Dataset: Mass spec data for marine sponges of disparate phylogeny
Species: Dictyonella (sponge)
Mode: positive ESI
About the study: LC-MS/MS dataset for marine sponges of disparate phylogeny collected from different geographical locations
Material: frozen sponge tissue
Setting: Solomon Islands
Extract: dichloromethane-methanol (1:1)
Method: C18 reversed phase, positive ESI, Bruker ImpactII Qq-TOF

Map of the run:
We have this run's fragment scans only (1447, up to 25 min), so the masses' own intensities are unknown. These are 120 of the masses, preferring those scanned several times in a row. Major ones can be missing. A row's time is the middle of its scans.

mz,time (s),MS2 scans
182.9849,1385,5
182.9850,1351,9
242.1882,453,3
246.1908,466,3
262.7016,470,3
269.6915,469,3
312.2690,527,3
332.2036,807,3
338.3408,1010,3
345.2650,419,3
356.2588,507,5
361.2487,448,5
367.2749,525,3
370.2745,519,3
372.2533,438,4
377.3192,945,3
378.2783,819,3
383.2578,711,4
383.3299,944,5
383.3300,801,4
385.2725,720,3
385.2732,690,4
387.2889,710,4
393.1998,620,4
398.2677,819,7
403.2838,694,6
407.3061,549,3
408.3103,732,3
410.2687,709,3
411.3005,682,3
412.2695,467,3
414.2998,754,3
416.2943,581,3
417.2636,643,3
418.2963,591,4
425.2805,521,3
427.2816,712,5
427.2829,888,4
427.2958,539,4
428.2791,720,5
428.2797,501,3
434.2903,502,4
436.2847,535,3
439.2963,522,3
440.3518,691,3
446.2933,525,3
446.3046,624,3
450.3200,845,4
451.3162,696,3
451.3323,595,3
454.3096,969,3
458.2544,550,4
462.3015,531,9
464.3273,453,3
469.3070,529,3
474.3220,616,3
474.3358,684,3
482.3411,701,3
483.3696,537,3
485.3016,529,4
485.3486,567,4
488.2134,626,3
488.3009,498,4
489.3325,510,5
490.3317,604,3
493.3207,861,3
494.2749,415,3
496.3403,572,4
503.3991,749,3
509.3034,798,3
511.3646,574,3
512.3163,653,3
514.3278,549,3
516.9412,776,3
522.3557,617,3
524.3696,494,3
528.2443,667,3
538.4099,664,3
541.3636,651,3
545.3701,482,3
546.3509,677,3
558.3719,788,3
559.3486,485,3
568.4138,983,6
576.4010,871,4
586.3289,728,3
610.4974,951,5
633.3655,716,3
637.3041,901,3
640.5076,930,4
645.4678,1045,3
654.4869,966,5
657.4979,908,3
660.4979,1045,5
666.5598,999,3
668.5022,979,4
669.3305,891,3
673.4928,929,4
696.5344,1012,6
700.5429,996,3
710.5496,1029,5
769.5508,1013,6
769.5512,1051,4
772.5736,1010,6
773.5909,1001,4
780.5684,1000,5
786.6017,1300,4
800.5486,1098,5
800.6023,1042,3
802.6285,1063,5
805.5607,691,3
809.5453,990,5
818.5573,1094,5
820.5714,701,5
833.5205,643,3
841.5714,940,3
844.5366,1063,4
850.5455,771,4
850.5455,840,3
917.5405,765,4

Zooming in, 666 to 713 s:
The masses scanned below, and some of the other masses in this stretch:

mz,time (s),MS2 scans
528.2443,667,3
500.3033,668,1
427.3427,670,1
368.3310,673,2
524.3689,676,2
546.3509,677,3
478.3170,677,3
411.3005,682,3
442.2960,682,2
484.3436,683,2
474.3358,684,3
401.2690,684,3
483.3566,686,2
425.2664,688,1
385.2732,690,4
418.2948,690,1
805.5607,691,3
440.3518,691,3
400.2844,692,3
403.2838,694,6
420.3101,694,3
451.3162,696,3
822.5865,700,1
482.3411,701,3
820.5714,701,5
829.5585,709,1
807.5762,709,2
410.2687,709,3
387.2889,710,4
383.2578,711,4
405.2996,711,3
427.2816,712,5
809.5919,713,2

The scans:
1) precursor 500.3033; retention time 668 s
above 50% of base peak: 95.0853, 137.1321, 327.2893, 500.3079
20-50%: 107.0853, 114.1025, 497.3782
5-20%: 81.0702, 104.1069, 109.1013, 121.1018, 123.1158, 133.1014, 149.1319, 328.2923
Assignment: Best ion formula, uncertain: C29H42NO6+.
Assigned peaks: m/z 81.0702 C6H9+ | m/z 95.0853 C7H11+ | m/z 104.1069 C5H14NO+ | m/z 107.0853 C8H11+ | m/z 109.1013 C8H13+ | m/z 121.1018 C9H13+ | m/z 123.1158 C9H15+ | m/z 133.1014 C10H13+ | m/z 149.1319 C11H17+

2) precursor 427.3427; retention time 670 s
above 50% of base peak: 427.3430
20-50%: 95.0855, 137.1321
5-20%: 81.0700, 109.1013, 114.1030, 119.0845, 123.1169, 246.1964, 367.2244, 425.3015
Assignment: Best ion formula, uncertain: C24H44N4NaO+. Another ion of the same compound would help confirm this.
Assigned peaks: m/z 81.0700 C6H9+ | m/z 95.0855 C7H11+ | m/z 109.1013 C8H13+ | m/z 114.1030 C5H12N3+ | m/z 119.0845 C9H11+ | m/z 123.1169 C9H15+ | m/z 246.1964 C15H24N3+ | m/z 427.3430 C24H44N4NaO+ precursor

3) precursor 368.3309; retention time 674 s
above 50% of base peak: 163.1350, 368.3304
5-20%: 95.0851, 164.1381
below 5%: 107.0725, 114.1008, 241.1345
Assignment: Ranked ion formulas (unconfirmed): C26H42N+ 0.56. By mass alone: 95.0851 C7H11+.

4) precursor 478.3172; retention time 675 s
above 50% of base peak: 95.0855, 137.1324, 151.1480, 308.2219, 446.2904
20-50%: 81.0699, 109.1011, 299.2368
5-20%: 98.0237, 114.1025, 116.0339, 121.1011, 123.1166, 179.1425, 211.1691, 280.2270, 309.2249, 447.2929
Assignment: Likely formula C27H43NO6 ([M+H]+, ion C27H44NO6+).
Assigned peaks: m/z 81.0699 C6H9+ | m/z 95.0855 C7H11+ | m/z 98.0237 C4H4NO2+ | m/z 109.1011 C8H13+ | m/z 116.0339 C4H6NO3+ | m/z 121.1011 C9H13+ | m/z 123.1166 C9H15+ | m/z 151.1480 C11H19+ | m/z 179.1425 C12H19O+ | m/z 211.1691 C13H23O2+ | m/z 280.2270 C17H30NO2+ | m/z 299.2368 C21H31O+ | m/z 308.2219 C18H30NO3+ | m/z 446.2904 C26H40NO5+ (CH4O lost)

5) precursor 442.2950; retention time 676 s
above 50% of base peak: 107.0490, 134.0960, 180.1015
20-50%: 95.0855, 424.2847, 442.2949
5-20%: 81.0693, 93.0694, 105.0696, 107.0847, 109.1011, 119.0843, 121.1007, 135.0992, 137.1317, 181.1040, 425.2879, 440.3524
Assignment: The ion is C27H40NO4+. Class: Macrolide lactams.
Assigned peaks: m/z 81.0693 C6H9+ | m/z 93.0694 C7H9+ | m/z 95.0855 C7H11+ | m/z 105.0696 C8H9+ | m/z 107.0490 C7H7O+ | m/z 107.0847 C8H11+ | m/z 109.1011 C8H13+ | m/z 119.0843 C9H11+ | m/z 121.1007 C9H13+ | m/z 134.0960 C9H12N+ | m/z 180.1015 C10H14NO2+ | m/z 424.2847 C27H38NO3+ (H2O lost) | m/z 442.2949 C27H40NO4+ precursor

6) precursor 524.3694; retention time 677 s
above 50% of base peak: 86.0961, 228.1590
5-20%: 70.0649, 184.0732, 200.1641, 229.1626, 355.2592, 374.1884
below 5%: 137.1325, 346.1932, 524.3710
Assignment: The ion is C26H55NO7P+. Class: Glycerophospholipids. This scan alone may not settle the call.
Assigned peaks: m/z 70.0649 C4H8N+ | m/z 86.0961 C5H12N+ | m/z 184.0732 C5H15NO4P+ | m/z 200.1641 C11H22NO2+ | m/z 228.1590 C12H22NO3+ | m/z 355.2592 C17H40O5P+ | m/z 524.3710 C26H55NO7P+ precursor

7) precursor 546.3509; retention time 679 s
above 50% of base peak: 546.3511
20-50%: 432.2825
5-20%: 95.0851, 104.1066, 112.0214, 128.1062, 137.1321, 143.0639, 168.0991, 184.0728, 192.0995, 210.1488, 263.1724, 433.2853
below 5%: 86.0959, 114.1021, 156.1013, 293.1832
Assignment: By mass alone: 104.1066 C5H14NO+, 95.0851 C7H11+, 86.0959 C5H12N+.

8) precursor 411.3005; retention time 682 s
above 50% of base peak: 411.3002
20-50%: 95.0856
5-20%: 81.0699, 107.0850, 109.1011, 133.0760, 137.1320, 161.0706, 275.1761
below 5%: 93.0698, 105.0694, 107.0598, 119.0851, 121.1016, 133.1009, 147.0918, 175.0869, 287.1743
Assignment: Best ion formula, uncertain: C26H39N2O2+.
Assigned peaks: m/z 81.0699 C6H9+ | m/z 93.0698 C7H9+ | m/z 95.0856 C7H11+ | m/z 105.0694 C8H9+ | m/z 107.0598 C6H7N2+ | m/z 107.0850 C8H11+ | m/z 109.1011 C8H13+ | m/z 119.0851 C9H11+ | m/z 121.1016 C9H13+ | m/z 133.0760 C8H9N2+ | m/z 133.1009 C10H13+ | m/z 147.0918 C9H11N2+ | m/z 161.0706 C9H9N2O+ | m/z 175.0869 C10H11N2O+ | m/z 275.1761 C16H23N2O2+ | m/z 287.1743 C17H23N2O2+ | m/z 411.3002 C26H39N2O2+ precursor

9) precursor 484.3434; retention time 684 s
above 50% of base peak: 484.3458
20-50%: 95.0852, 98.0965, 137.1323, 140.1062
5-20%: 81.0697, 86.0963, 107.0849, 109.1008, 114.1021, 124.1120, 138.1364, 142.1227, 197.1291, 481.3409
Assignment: By mass alone: 124.1120 C8H14N+, 109.1008 C8H13+, 98.0965 C6H12N+, 95.0852 C7H11+, 86.0963 C5H12N+, 81.0697 C6H9+.

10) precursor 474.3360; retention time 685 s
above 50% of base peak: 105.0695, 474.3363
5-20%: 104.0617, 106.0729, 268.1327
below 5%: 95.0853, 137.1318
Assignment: Ranked ion formulas (unconfirmed): C32H44NO2+ 0.45. By mass alone: 105.0695 C8H9+, 95.0853 C7H11+.

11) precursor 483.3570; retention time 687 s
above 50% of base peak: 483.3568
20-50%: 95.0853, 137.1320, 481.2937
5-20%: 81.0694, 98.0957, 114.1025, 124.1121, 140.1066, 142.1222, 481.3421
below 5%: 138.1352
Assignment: By mass alone: 124.1121 C8H14N+, 98.0957 C6H12N+, 95.0853 C7H11+, 81.0694 C6H9+.

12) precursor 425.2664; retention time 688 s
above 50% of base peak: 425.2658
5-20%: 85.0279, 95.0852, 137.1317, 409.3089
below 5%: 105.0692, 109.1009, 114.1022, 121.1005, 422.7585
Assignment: The ion is C25H38NaO4+. Another ion of the same compound would help confirm this.
Assigned peaks: m/z 85.0279 C4H5O2+ | m/z 95.0852 C7H11+ | m/z 105.0692 C8H9+ | m/z 109.1009 C8H13+ | m/z 121.1005 C9H13+ | m/z 425.2658 C25H38NaO4+ precursor

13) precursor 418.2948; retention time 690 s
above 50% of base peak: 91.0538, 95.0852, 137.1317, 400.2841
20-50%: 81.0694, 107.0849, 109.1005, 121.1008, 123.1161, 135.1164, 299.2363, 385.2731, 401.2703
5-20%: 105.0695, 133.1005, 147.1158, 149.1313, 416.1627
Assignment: The ion is C25H40NO4+.
Assigned peaks: m/z 81.0694 C6H9+ | m/z 91.0538 C7H7+ | m/z 95.0852 C7H11+ | m/z 105.0695 C8H9+ | m/z 107.0849 C8H11+ | m/z 109.1005 C8H13+ | m/z 121.1008 C9H13+ | m/z 123.1161 C9H15+ | m/z 133.1005 C10H13+ | m/z 135.1164 C10H15+ | m/z 147.1158 C11H15+ | m/z 149.1313 C11H17+ | m/z 299.2363 C21H31O+ | m/z 400.2841 C25H38NO3+ (H2O lost) | m/z 401.2703 C25H37O4+ (NH3 lost)

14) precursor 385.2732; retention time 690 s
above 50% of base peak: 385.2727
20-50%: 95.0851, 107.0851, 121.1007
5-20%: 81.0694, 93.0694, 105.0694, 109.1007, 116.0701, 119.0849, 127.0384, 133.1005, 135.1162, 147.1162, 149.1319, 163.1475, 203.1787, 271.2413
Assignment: By mass alone: 121.1007 C9H13+, 116.0701 C5H10NO2+, 109.1007 C8H13+, 107.0851 C8H11+, 105.0694 C8H9+, 95.0851 C7H11+, 93.0694 C7H9+, 81.0694 C6H9+.

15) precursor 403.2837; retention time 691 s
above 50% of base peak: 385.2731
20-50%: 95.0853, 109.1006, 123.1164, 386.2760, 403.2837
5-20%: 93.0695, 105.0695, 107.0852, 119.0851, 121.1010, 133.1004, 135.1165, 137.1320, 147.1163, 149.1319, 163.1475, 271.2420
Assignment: Level 3: related to the [M+H-H2O]+ ion of Deoxycholic acid, CC(CCC(=O)O)C1CCC2C3CCC4CC(O)CCC4(C)C3CC(O)C12C, with +CO (+27.9949 Da). That gives C25H39O4+. The scaffold is a hypothesis.
Assigned peaks: m/z 93.0695 C7H9+ | m/z 95.0853 C7H11+ | m/z 105.0695 C8H9+ | m/z 107.0852 C8H11+ | m/z 109.1006 C8H13+ | m/z 119.0851 C9H11+ | m/z 121.1010 C9H13+ | m/z 123.1164 C9H15+ | m/z 133.1004 C10H13+ | m/z 135.1165 C10H15+ | m/z 147.1163 C11H15+ | m/z 149.1319 C11H17+ | m/z 163.1475 C12H19+ | m/z 385.2731 C25H37O3+ (H2O lost) | m/z 403.2837 C25H39O4+ precursor

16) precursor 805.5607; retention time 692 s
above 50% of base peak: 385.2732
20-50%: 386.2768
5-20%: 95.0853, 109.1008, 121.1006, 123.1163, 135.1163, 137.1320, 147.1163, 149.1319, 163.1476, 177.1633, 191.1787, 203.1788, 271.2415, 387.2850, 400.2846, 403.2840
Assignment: By mass alone: 163.1476 C12H19+, 147.1163 C11H15+, 123.1163 C9H15+, 121.1006 C9H13+, 109.1008 C8H13+, 95.0853 C7H11+.

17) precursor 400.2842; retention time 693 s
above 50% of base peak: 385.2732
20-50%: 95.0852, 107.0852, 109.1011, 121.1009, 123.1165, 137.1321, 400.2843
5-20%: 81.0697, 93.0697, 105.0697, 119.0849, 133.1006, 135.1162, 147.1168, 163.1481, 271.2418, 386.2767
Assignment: The ion is C25H38NO3+.
Assigned peaks: m/z 81.0697 C6H9+ | m/z 93.0697 C7H9+ | m/z 95.0852 C7H11+ | m/z 105.0697 C8H9+ | m/z 107.0852 C8H11+ | m/z 109.1011 C8H13+ | m/z 119.0849 C9H11+ | m/z 121.1009 C9H13+ | m/z 123.1165 C9H15+ | m/z 133.1006 C10H13+ | m/z 135.1162 C10H15+ | m/z 147.1168 C11H15+ | m/z 163.1481 C12H19+ | m/z 271.2418 C20H31+ | m/z 400.2843 C25H38NO3+ precursor

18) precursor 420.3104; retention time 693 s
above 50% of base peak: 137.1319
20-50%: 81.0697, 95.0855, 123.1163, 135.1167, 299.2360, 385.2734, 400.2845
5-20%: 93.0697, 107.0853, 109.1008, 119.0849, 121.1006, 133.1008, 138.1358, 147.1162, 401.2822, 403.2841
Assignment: The ion is C25H42NO4+. Class: Prenol lipids.
Assigned peaks: m/z 81.0697 C6H9+ | m/z 93.0697 C7H9+ | m/z 95.0855 C7H11+ | m/z 107.0853 C8H11+ | m/z 109.1008 C8H13+ | m/z 119.0849 C9H11+ | m/z 121.1006 C9H13+ | m/z 123.1163 C9H15+ | m/z 133.1008 C10H13+ | m/z 135.1167 C10H15+ | m/z 147.1162 C11H15+ | m/z 299.2360 C21H31O+ | m/z 385.2734 C25H37O3+ (H2O + NH3 lost) | m/z 403.2841 C25H39O4+ (NH3 lost)

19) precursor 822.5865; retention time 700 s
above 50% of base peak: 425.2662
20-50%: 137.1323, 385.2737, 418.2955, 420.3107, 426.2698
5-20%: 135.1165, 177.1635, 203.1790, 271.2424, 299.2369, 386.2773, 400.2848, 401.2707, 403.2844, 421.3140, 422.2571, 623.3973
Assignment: By mass alone: 135.1165 C10H15+.

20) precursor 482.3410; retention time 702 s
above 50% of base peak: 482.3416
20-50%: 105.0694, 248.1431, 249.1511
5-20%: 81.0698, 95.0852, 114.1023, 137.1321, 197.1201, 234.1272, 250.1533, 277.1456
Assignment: By mass alone: 105.0694 C8H9+, 95.0852 C7H11+, 81.0698 C6H9+.

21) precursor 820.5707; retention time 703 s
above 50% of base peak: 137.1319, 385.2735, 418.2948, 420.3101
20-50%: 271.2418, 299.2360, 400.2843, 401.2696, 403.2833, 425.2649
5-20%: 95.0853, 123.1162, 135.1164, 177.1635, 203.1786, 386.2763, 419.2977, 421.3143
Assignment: By mass alone: 135.1164 C10H15+, 95.0853 C7H11+.

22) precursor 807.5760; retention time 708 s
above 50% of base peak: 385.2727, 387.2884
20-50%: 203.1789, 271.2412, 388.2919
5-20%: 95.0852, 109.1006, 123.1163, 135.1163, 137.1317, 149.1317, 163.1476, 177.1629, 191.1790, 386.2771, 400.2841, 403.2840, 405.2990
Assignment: By mass alone: 135.1163 C10H15+, 123.1163 C9H15+, 95.0852 C7H11+.

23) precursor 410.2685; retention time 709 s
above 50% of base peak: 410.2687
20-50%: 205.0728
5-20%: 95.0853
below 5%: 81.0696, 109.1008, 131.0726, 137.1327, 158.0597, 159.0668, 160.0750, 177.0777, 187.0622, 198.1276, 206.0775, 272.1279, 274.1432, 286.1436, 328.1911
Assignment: Ranked ion formulas (unconfirmed): C26H36NO3+ 0.76. If right, neutral C26H35NO3, [M+H]+. Assuming C26H36NO3+: fragment formulas: 328.1911 C20H26NO3+, 286.1436 C17H20NO3+, 274.1432 C16H20NO3+, 272.1279 C16H18NO3+, 198.1276 C14H16N+, 160.0750 C10H10NO+, 158.0597 C10H8NO+, 109.1008 C8H13+, 95.0853 C7H11+, 81.0696 C6H9+.

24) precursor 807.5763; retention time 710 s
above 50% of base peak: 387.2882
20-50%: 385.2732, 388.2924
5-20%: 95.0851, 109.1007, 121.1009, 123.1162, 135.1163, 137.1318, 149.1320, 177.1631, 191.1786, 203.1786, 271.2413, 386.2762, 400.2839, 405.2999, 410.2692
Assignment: By mass alone: 149.1320 C11H17+, 135.1163 C10H15+, 121.1009 C9H13+, 109.1007 C8H13+, 95.0851 C7H11+.

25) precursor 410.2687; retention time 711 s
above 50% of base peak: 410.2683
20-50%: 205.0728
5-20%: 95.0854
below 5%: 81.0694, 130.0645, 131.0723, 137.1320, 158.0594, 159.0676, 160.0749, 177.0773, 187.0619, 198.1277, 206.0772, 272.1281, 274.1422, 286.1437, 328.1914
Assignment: Ranked ion formulas (unconfirmed): C26H36NO3+ 0.77. If right, neutral C26H35NO3, [M+H]+. Assuming C26H36NO3+: peaks explained: 328.1914 C20H26NO3+, 286.1437 C17H20NO3+, 274.1422 C16H20NO3+, 272.1281 C16H18NO3+, 198.1277 C14H16N+, 160.0749 C10H10NO+, 158.0594 C10H8NO+, 130.0645 C9H8N+, 95.0854 C7H11+, 81.0694 C6H9+.

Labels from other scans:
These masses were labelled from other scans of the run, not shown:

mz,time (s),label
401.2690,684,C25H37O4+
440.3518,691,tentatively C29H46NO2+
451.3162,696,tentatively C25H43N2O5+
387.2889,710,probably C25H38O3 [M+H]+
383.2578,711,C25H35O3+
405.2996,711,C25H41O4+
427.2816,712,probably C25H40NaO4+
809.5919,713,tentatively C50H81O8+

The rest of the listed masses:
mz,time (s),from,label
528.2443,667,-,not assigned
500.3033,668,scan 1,tentatively C29H42NO6+
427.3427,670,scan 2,tentatively C24H44N4NaO+
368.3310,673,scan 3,not assigned
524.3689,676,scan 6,probably C26H55NO7P+
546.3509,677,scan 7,not assigned
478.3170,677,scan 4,probably C27H43NO6 [M+H]+
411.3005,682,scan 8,tentatively C26H39N2O2+
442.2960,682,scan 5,C27H40NO4+
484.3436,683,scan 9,not assigned
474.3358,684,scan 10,not assigned
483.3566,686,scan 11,not assigned
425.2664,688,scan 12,probably C25H38NaO4+
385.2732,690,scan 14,not assigned
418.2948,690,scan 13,C25H40NO4+
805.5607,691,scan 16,not assigned
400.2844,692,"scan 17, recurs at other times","C25H38NO3+ (perhaps background, or a peak's tail)"
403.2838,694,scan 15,C25H39O4+
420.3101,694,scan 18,C25H42NO4+
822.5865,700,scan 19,not assigned
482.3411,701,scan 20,not assigned
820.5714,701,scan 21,not assigned
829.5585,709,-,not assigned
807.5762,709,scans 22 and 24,not assigned
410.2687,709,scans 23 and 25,not assigned